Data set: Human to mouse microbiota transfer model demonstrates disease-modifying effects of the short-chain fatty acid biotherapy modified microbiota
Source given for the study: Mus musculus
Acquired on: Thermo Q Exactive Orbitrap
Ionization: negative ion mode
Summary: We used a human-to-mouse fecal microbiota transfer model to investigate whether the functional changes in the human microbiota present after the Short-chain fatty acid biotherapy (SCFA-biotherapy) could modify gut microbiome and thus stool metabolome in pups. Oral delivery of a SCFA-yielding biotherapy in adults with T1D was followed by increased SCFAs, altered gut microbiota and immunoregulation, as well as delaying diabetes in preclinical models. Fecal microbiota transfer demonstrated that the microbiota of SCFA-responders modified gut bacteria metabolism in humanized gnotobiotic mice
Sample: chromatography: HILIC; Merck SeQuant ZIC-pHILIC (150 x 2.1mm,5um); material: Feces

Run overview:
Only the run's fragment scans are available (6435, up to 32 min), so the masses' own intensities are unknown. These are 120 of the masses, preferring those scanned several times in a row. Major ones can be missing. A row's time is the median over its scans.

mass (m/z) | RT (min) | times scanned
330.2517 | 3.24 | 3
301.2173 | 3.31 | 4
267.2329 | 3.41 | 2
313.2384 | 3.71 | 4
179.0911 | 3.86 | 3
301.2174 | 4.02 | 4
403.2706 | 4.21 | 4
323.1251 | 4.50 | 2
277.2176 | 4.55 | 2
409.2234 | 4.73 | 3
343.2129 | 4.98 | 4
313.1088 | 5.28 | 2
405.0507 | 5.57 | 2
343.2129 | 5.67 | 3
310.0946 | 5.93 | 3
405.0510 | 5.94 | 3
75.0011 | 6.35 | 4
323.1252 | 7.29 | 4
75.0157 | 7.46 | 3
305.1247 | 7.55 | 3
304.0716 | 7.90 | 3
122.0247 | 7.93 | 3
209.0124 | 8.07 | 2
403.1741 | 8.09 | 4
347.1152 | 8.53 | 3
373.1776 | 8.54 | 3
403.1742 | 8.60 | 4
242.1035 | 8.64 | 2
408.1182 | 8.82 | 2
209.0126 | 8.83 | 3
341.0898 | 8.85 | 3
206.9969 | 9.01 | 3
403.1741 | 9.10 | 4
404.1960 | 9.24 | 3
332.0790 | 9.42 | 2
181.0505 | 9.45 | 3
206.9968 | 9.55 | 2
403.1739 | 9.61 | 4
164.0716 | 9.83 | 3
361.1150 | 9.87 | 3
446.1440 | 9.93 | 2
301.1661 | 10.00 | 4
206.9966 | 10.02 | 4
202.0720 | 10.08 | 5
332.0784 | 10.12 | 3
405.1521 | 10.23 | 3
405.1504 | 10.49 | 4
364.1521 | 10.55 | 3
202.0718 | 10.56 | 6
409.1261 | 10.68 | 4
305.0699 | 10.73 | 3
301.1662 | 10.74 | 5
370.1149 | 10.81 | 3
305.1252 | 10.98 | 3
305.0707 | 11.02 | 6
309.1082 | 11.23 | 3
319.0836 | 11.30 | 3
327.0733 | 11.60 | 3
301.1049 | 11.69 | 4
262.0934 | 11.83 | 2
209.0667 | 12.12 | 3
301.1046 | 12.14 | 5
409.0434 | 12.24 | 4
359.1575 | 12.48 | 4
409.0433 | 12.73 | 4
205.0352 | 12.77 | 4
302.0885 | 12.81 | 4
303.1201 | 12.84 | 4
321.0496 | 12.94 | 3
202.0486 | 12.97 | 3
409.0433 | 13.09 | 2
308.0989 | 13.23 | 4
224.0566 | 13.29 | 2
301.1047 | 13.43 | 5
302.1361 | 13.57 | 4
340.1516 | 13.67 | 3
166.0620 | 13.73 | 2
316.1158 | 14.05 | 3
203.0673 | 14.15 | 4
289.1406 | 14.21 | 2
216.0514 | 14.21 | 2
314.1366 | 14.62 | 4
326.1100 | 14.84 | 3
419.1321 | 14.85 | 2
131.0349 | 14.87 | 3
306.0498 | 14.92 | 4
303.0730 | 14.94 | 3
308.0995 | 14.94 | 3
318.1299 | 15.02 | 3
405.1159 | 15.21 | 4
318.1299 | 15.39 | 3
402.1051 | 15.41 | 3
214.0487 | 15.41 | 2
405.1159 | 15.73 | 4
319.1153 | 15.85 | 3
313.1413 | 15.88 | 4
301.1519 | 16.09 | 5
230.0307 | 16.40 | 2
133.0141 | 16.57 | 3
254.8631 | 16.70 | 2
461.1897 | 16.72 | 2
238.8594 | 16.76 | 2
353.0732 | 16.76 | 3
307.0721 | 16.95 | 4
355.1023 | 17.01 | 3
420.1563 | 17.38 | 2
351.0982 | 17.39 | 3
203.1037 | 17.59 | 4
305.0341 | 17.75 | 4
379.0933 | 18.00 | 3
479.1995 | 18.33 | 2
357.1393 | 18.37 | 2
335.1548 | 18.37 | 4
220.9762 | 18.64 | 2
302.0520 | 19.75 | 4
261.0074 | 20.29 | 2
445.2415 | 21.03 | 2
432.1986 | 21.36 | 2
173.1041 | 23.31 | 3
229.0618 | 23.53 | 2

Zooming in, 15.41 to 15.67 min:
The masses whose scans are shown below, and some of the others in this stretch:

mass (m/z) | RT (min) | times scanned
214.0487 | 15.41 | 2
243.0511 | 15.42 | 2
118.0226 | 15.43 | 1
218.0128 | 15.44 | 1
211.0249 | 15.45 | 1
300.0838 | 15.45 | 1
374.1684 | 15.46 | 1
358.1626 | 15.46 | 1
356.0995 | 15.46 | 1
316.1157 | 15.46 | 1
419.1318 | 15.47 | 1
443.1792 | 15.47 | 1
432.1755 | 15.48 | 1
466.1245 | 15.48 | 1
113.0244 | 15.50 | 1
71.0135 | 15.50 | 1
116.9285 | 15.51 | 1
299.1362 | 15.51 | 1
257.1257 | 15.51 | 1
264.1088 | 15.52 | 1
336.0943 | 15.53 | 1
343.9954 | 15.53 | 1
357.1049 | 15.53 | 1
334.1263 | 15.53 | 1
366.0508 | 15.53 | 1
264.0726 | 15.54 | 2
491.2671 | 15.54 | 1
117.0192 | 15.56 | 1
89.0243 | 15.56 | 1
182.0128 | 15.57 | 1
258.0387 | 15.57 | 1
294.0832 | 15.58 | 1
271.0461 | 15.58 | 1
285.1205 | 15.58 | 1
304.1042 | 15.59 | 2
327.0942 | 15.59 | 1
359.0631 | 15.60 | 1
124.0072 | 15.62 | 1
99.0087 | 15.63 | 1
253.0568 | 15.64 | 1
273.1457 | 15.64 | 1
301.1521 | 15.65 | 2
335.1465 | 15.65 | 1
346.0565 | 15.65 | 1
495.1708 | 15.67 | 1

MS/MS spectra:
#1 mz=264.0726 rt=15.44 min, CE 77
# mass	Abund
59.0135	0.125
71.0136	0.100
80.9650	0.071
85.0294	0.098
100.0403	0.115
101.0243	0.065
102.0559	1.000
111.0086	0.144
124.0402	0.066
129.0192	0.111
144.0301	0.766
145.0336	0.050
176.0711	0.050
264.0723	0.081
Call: Likely formula C9H15NO8 ([M-H]-, ion C9H14NO8-). Confidence 0.94.
Peak formulas, by exact mass: 59.0135: C2H3O2- | 71.0136: C3H3O2- | 85.0294: C4H5O2- | 100.0403: C4H6NO2- | 101.0243: C4H5O3- | 102.0559: C4H8NO2- | 111.0086: C5H3O3- | 124.0402: C6H6NO2- | 129.0192: C5H5O4- | 144.0301: C5H6NO4- | 264.0723: precursor

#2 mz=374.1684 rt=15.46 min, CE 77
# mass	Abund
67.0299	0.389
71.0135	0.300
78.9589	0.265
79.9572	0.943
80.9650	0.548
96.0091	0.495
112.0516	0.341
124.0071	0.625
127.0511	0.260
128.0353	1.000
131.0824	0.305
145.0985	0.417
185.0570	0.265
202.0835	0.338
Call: Low-mass fragments fit 145.0985 C6H13N2O2-, 131.0824 C5H11N2O2-, 128.0353 C5H6NO3-, 127.0511 C5H7N2O2-, 112.0516 C4H6N3O-, 96.0091 C4H2NO2-, 71.0135 C3H3O2-, 67.0299 C3H3N2-. The spectrum may be mixed.

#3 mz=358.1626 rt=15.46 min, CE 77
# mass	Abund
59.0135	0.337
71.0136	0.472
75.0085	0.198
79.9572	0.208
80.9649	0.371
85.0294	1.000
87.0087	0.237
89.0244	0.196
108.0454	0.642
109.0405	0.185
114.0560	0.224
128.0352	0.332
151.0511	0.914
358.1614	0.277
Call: Low-mass fragments fit 128.0352 C5H6NO3-, 114.0560 C5H8NO2-, 109.0405 C5H5N2O-, 108.0454 C6H6NO-, 89.0244 C3H5O3-, 87.0087 C3H3O3-, 85.0294 C4H5O2-, 75.0085 C2H3O3-, 71.0136 C3H3O2-, 59.0135 C2H3O2-. Commonly read as 89.0244 (lactate), though other structures fit. Ranked ion formulas (unconfirmed): C15H24N3O7- 0.12.

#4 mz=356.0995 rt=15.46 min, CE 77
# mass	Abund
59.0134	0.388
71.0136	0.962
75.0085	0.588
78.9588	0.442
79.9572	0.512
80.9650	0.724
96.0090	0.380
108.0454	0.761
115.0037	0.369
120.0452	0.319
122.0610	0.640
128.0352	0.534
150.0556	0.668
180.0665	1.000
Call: Neutral losses: C6H8O6 to 180.0665. Low-mass fragments fit 128.0352 C5H6NO3-, 122.0610 C7H8NO-, 115.0037 C4H3O4-, 108.0454 C6H6NO-, 96.0090 C4H2NO2-, 75.0085 C2H3O3-, 71.0136 C3H3O2-, 59.0134 C2H3O2-.

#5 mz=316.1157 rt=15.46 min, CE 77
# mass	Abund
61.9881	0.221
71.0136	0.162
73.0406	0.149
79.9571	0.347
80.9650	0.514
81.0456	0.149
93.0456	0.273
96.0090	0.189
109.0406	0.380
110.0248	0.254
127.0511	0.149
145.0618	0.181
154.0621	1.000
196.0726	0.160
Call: Neutral losses: C6H10O5 to 154.0621. Low-mass fragments fit 154.0621 C6H8N3O2-, 145.0618 C5H9N2O3-, 127.0511 C5H7N2O2-, 110.0248 C5H4NO2-, 109.0406 C5H5N2O-, 96.0090 C4H2NO2-, 93.0456 C5H5N2-, 81.0456 C4H5N2-, 73.0406 C2H5N2O-, 71.0136 C3H3O2-.

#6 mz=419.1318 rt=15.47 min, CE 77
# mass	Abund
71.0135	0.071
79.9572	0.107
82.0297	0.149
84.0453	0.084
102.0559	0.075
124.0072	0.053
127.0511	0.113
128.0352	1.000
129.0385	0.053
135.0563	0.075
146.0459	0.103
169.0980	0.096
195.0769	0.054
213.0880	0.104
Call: Low-mass fragments fit 169.0980 C8H13N2O2-, 146.0459 C5H8NO4-, 128.0352 C5H6NO3-, 127.0511 C5H7N2O2-, 102.0559 C4H8NO2-, 84.0453 C4H6NO-, 82.0297 C4H4NO-, 71.0135 C3H3O2-. Ranked ion formulas (unconfirmed): C17H27N2O6S2- 0.40; C17H19N6O7- 0.22; C16H23N2O11- 0.11.

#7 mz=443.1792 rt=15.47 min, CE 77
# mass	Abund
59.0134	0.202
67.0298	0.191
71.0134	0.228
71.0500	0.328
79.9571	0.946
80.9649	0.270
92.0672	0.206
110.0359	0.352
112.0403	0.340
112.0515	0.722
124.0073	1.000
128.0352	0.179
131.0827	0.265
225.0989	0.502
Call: Low-mass fragments fit 131.0827 C5H11N2O2-, 128.0352 C5H6NO3-, 112.0515 C4H6N3O-, 112.0403 C5H6NO2-, 110.0359 C4H4N3O-, 71.0500 C4H7O-, 71.0134 C3H3O2-, 67.0298 C3H3N2-, 59.0134 C2H3O2-. Ranked ion formulas (unconfirmed): C19H31N4O4S2- 0.13.

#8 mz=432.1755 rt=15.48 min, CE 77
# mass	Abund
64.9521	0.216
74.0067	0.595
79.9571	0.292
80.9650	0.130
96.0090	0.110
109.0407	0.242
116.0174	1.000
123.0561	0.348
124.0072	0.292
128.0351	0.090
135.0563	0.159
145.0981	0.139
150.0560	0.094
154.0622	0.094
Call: Low-mass fragments fit 154.0622 C6H8N3O2-, 145.0981 C6H13N2O2-, 128.0351 C5H6NO3-, 123.0561 C6H7N2O-, 109.0407 C5H5N2O-, 96.0090 C4H2NO2-.

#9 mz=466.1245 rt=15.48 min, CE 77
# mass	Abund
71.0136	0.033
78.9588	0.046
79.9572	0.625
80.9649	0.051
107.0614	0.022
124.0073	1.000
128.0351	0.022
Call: No annotation.

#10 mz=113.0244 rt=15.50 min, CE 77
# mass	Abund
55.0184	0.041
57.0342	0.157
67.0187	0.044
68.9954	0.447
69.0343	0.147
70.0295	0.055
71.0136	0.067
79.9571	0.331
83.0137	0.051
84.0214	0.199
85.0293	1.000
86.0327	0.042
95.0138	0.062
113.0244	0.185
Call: Likely formula C5H6O3 ([M-H]-, ion C5H5O3-). Confidence 0.94.
Peak formulas, by exact mass: 55.0184: C3H3O- (C2H2O2 lost) | 57.0342: C3H5O- (C2O2 lost) | 67.0187: C4H3O- (CH2O2 lost) | 69.0343: C4H5O- (CO2 lost) | 71.0136: C3H3O2- (C2H2O lost) | 83.0137: C4H3O2- (CH2O lost) | 85.0293: C4H5O2- (CO lost) | 95.0138: C5H3O2- (H2O lost) | 113.0244: precursor
Chance of each structure for C5H6O3 [M-H]-: CC1=C(O)C(=O)CO1: 37% | 2-hydroxypent-2-enedial, O=CCC=C(O)C=O: 12% | 2-hydroxy-5-methylfuran-3-one, CC1=CC(=O)C(O)O1: 4% | something else: 47%

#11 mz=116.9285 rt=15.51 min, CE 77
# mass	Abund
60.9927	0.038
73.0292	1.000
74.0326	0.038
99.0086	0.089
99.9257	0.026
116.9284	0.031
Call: Unassigned. The spectrum may be mixed.

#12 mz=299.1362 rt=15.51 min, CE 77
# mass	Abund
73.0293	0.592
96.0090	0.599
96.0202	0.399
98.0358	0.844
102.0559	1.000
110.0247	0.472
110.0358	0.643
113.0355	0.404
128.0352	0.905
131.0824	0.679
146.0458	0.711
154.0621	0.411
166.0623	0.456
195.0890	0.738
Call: Level 4: C12H20N4O5 | [M-H]-.
Peak formulas, by exact mass: 73.0293: C3H5O2- | 96.0090: C4H2NO2- | 96.0202: C3H2N3O- | 98.0358: C3H4N3O- | 102.0559: C4H8NO2- | 110.0247: C5H4NO2- | 110.0358: C4H4N3O- | 113.0355: C4H5N2O2- | 128.0352: C5H6NO3- | 131.0824: C5H11N2O2- | 146.0458: C5H8NO4- | 154.0621: C6H8N3O2- | 166.0623: C7H8N3O2- | 195.0890: C8H11N4O2-

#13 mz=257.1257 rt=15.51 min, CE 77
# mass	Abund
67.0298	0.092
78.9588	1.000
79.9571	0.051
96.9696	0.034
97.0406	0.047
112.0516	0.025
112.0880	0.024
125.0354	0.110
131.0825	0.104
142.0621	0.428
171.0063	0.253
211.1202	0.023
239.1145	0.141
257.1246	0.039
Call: The ion is C10H17N4O4-. Some main peaks are unassigned, so the spectrum may be mixed.

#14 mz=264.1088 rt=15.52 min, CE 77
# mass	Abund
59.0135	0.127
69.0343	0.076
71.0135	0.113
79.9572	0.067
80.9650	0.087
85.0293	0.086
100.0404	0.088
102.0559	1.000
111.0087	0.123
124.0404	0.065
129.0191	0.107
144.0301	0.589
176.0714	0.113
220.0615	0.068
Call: Likely formula C10H19NO7 ([M-H]-, ion C10H18NO7-). Confidence 0.93.
Peak formulas, by exact mass: 59.0135: C2H3O2- | 69.0343: C4H5O- | 71.0135: C3H3O2- | 85.0293: C4H5O2- | 100.0404: C4H6NO2- | 102.0559: C4H8NO2- | 111.0087: C5H3O3- | 124.0404: C6H6NO2- | 129.0191: C5H5O4- | 144.0301: C5H6NO4-

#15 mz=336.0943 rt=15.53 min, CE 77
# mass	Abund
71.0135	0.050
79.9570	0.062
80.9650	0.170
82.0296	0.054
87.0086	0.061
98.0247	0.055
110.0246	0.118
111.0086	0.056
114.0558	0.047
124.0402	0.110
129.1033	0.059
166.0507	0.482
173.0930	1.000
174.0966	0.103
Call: Low-mass fragments fit 173.0930 C7H13N2O3-, 129.1033 C6H13N2O-, 124.0402 C6H6NO2-, 111.0086 C5H3O3-, 110.0246 C5H4NO2-, 98.0247 C4H4NO2-, 87.0086 C3H3O3-, 82.0296 C4H4NO-. Ranked ion formulas (unconfirmed): C13H14N5O6- 0.17.

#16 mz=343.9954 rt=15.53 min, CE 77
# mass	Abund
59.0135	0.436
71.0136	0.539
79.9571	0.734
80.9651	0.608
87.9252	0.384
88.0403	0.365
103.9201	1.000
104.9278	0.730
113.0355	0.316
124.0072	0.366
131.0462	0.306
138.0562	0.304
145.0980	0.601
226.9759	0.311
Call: Low-mass fragments fit 138.0562 C7H8NO2-, 113.0355 C4H5N2O2-, 88.0403 C3H6NO2-, 71.0136 C3H3O2-, 59.0135 C2H3O2-.

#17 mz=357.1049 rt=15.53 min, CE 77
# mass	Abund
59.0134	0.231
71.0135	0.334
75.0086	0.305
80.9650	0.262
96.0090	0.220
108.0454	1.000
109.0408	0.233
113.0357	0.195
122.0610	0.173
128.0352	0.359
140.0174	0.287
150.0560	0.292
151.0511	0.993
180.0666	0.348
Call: Ranked ion formulas (unconfirmed): C13H17N4O8- 0.73. Under C13H17N4O8-: assigned ions: 180.0666 C9H10NO3-, 151.0511 C7H7N2O2-, 150.0560 C8H8NO2-, 128.0352 C5H6NO3-, 122.0610 C7H8NO-, 113.0357 C4H5N2O2-, 109.0408 C5H5N2O-, 108.0454 C6H6NO-, 96.0090 C4H2NO2-, 75.0086 C2H3O3-, 71.0135 C3H3O2-, 59.0134 C2H3O2-.

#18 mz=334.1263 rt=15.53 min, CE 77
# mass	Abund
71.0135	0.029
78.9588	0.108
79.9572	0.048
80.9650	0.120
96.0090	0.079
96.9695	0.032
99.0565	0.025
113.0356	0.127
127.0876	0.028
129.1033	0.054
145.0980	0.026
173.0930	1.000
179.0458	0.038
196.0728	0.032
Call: Low-mass fragments fit 173.0930 C7H13N2O3-, 129.1033 C6H13N2O-, 113.0356 C4H5N2O2-, 96.0090 C4H2NO2-. Ranked ion formulas (unconfirmed): C13H24N3O3S2- 0.11; C12H20N3O8- 0.09.

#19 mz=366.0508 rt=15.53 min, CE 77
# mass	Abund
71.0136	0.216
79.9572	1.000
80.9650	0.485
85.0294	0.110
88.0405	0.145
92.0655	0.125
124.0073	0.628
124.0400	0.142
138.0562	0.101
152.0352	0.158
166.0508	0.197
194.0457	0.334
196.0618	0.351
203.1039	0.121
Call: Ranked ion formulas (unconfirmed): C12H16NO10S- 0.54. The first would be C12H17NO10S as [M-H]-. Under C12H16NO10S-: assigned ions: 196.0618 C9H10NO4-, 194.0457 C9H8NO4-, 166.0508 C8H8NO3-, 152.0352 C7H6NO3-, 138.0562 C7H8NO2-, 124.0400 C6H6NO2-, 124.0073 C2H6NO3S-, 88.0405 C3H6NO2-, 85.0294 C4H5O2-, 80.9650 HO3S-, 71.0136 C3H3O2-.

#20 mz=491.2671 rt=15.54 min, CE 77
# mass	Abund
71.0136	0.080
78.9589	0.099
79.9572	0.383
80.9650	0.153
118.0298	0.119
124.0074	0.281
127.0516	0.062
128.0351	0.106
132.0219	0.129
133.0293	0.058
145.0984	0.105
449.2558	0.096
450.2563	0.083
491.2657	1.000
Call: Neutral losses: C2H2O to 449.2558. Low-mass fragments fit 145.0984 C6H13N2O2-, 128.0351 C5H6NO3-, 127.0516 C5H7N2O2-, 71.0136 C3H3O2-.

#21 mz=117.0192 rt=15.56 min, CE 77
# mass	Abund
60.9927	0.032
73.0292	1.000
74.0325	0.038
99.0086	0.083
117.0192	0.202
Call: Likely Succinic acid, O=C(O)CCC(=O)O (C4H6O4, [M-H]-). Confidence 0.72.
Peak formulas, by exact mass: 73.0292: C3H5O2- (CO2 lost) | 99.0086: C4H3O3- (H2O lost) | 117.0192: precursor
Chance of each structure for C4H6O4 [M-H]-: Succinic acid, O=C(O)CCC(=O)O: 72% | something else: 28%

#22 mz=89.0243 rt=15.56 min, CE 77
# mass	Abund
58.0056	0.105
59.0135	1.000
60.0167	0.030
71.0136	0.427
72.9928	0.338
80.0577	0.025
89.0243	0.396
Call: The ion is C3H5O3-. Confidence 1.00. Likely class: Organooxygen compounds.
Peak formulas, by exact mass: 59.0135: C2H3O2- (CH2O lost) | 71.0136: C3H3O2- (H2O lost) | 72.9928: C2HO3- (CH4 lost) | 89.0243: precursor

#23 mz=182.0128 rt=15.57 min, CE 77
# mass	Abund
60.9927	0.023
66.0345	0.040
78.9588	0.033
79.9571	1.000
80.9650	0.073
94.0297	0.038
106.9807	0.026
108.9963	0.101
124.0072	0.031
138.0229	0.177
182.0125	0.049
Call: Likely formula C4H9NO5S ([M-H]-, ion C4H8NO5S-). Confidence 0.92.
Peak formulas, by exact mass: 80.9650: HO3S- | 108.9963: C2H5O3S- (C2H3NO2 lost) | 138.0229: C3H8NO3S- (CO2 lost) | 182.0125: precursor

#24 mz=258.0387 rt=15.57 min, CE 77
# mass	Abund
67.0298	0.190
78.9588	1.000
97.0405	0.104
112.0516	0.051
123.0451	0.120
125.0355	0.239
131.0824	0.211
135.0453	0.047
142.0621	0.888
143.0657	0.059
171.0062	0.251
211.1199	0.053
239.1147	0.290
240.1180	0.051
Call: Tentative composition C6H13NO8P-. Some main peaks are unassigned, so the spectrum may be mixed.

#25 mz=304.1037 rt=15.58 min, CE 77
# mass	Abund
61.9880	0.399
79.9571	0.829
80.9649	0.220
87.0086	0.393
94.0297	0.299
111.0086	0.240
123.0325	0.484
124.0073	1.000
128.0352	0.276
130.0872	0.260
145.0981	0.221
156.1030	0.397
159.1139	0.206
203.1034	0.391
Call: Low-mass fragments fit 156.1030 C8H14NO2-, 145.0981 C6H13N2O2-, 130.0872 C6H12NO2-, 128.0352 C5H6NO3-, 111.0086 C5H3O3-, 94.0297 C5H4NO-, 87.0086 C3H3O3-. Ranked ion formulas (unconfirmed): C13H22NO3S2- 0.31.

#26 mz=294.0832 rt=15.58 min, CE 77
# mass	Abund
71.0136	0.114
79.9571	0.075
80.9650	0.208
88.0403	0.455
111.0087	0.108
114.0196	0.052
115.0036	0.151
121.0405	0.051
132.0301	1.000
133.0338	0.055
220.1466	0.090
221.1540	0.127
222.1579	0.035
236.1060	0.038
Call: The ion is C10H16NO9-. Confidence 0.99.
Peak formulas, by exact mass: 71.0136: C3H3O2- | 88.0403: C3H6NO2- | 111.0087: C5H3O3- | 114.0196: C4H4NO3- | 115.0036: C4H3O4- | 132.0301: C4H6NO4-

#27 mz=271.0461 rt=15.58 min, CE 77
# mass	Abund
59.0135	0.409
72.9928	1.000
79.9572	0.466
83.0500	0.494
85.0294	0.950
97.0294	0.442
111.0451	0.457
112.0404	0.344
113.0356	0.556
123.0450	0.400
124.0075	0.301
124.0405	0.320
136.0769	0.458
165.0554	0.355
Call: Likely formula C11H12O8 ([M-H]-, ion C11H11O8-). Confidence 0.96.
Peak formulas, by exact mass: 59.0135: C2H3O2- | 72.9928: C2HO3- | 83.0500: C5H7O- | 85.0294: C4H5O2- | 97.0294: C5H5O2- | 111.0451: C6H7O2- | 123.0450: C7H7O2- | 165.0554: C9H9O3-

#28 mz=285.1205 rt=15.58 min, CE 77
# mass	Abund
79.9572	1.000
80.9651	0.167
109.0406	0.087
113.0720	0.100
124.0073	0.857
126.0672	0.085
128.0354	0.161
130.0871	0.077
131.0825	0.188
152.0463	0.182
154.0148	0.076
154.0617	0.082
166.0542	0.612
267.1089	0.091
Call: Low-mass fragments fit 154.0617 C6H8N3O2-, 154.0148 C6H4NO4-, 152.0463 C6H6N3O2-, 131.0825 C5H11N2O2-, 130.0871 C6H12NO2-, 128.0354 C5H6NO3-, 126.0672 C5H8N3O-, 113.0720 C5H9N2O-, 109.0406 C5H5N2O-.

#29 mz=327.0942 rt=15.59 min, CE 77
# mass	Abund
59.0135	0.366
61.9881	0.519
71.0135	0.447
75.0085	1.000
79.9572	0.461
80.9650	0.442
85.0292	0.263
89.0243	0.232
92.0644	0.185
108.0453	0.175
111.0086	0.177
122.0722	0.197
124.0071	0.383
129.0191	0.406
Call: Low-mass fragments fit 122.0722 C6H8N3-, 111.0086 C5H3O3-, 108.0453 C6H6NO-, 89.0243 C3H5O3-, 85.0292 C4H5O2-, 75.0085 C2H3O3-, 71.0135 C3H3O2-, 59.0135 C2H3O2-. Commonly read as 89.0243 (lactate), though other structures fit.

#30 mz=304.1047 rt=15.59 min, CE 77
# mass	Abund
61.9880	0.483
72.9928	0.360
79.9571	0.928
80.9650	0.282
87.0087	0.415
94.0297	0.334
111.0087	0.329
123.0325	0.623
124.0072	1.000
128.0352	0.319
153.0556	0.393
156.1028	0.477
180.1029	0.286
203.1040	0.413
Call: Ranked ion formulas (unconfirmed): C13H22NO3S2- 0.63. Under C13H22NO3S2-: fragment formulas: 180.1029 C10H14NO2-, 156.1028 C8H14NO2-, 153.0556 C8H9O3-, 128.0352 C5H6NO3-, 124.0072 C2H6NO3S-, 111.0087 C5H3O3-, 94.0297 C5H4NO-, 87.0087 C3H3O3-, 80.9650 HO3S-, 72.9928 C2HO3-.

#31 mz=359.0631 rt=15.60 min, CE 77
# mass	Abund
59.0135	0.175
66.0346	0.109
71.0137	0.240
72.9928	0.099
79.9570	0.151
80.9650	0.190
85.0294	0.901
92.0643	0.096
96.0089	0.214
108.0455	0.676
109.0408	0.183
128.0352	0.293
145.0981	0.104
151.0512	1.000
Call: Low-mass fragments fit 145.0981 C6H13N2O2-, 128.0352 C5H6NO3-, 109.0408 C5H5N2O-, 108.0455 C6H6NO-, 96.0089 C4H2NO2-, 85.0294 C4H5O2-, 72.9928 C2HO3-, 71.0137 C3H3O2-, 66.0346 C4H4N-, 59.0135 C2H3O2-.

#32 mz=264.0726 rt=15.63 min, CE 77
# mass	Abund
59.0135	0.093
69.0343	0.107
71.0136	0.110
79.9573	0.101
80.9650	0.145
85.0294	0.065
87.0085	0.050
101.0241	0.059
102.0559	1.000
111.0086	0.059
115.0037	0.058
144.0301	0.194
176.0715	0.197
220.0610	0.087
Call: Likely formula C9H15NO8 ([M-H]-, ion C9H14NO8-). Confidence 0.93.
Peak formulas, by exact mass: 59.0135: C2H3O2- | 69.0343: C4H5O- | 71.0136: C3H3O2- | 85.0294: C4H5O2- | 87.0085: C3H3O3- | 101.0241: C4H5O3- | 102.0559: C4H8NO2- | 111.0086: C5H3O3- | 115.0037: C4H3O4- | 144.0301: C5H6NO4-

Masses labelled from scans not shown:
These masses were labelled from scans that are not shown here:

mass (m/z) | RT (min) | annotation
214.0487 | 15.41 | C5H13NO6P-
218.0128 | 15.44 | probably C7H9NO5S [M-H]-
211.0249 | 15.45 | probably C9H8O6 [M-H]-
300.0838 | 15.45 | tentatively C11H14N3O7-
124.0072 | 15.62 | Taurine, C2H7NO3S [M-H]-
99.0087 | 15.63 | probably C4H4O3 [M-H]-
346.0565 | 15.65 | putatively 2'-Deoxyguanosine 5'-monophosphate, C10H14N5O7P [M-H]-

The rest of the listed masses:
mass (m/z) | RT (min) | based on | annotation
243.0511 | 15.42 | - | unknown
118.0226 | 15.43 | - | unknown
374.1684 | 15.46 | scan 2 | unknown
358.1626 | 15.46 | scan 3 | unknown
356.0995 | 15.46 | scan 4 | unknown
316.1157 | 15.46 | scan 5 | unknown
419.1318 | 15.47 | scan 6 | unknown
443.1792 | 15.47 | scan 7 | unknown
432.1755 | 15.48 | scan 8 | unknown
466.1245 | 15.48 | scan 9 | unknown
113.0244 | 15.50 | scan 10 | probably C5H6O3 [M-H]-
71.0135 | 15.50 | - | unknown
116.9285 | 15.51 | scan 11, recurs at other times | unknown (perhaps background, or a peak's tail)
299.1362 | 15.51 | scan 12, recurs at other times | probably C12H20N4O5 [M-H]- (perhaps background, or a peak's tail)
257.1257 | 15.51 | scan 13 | probably C10H17N4O4- (the spectrum may be mixed)
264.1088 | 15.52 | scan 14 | probably C10H19NO7 [M-H]-
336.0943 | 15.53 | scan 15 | unknown
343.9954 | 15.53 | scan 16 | unknown
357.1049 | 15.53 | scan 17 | unknown
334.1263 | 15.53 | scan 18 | unknown
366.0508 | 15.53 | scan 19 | unknown
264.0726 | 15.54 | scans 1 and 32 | probably C9H15NO8 [M-H]-
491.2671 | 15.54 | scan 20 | unknown
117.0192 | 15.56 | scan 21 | likely Succinic acid, C4H6O4 [M-H]-
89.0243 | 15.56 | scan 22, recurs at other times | C3H5O3- (perhaps background, or a peak's tail)
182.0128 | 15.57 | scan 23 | probably C4H9NO5S [M-H]-
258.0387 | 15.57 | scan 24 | tentatively C6H13NO8P- (the spectrum may be mixed)
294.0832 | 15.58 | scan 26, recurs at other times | C10H16NO9- (perhaps background, or a peak's tail)
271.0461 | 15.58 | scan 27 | probably C11H12O8 [M-H]-
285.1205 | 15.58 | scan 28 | unknown
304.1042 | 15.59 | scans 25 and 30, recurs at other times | unknown (perhaps background, or a peak's tail)
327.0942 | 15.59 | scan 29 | unknown
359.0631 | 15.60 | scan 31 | unknown
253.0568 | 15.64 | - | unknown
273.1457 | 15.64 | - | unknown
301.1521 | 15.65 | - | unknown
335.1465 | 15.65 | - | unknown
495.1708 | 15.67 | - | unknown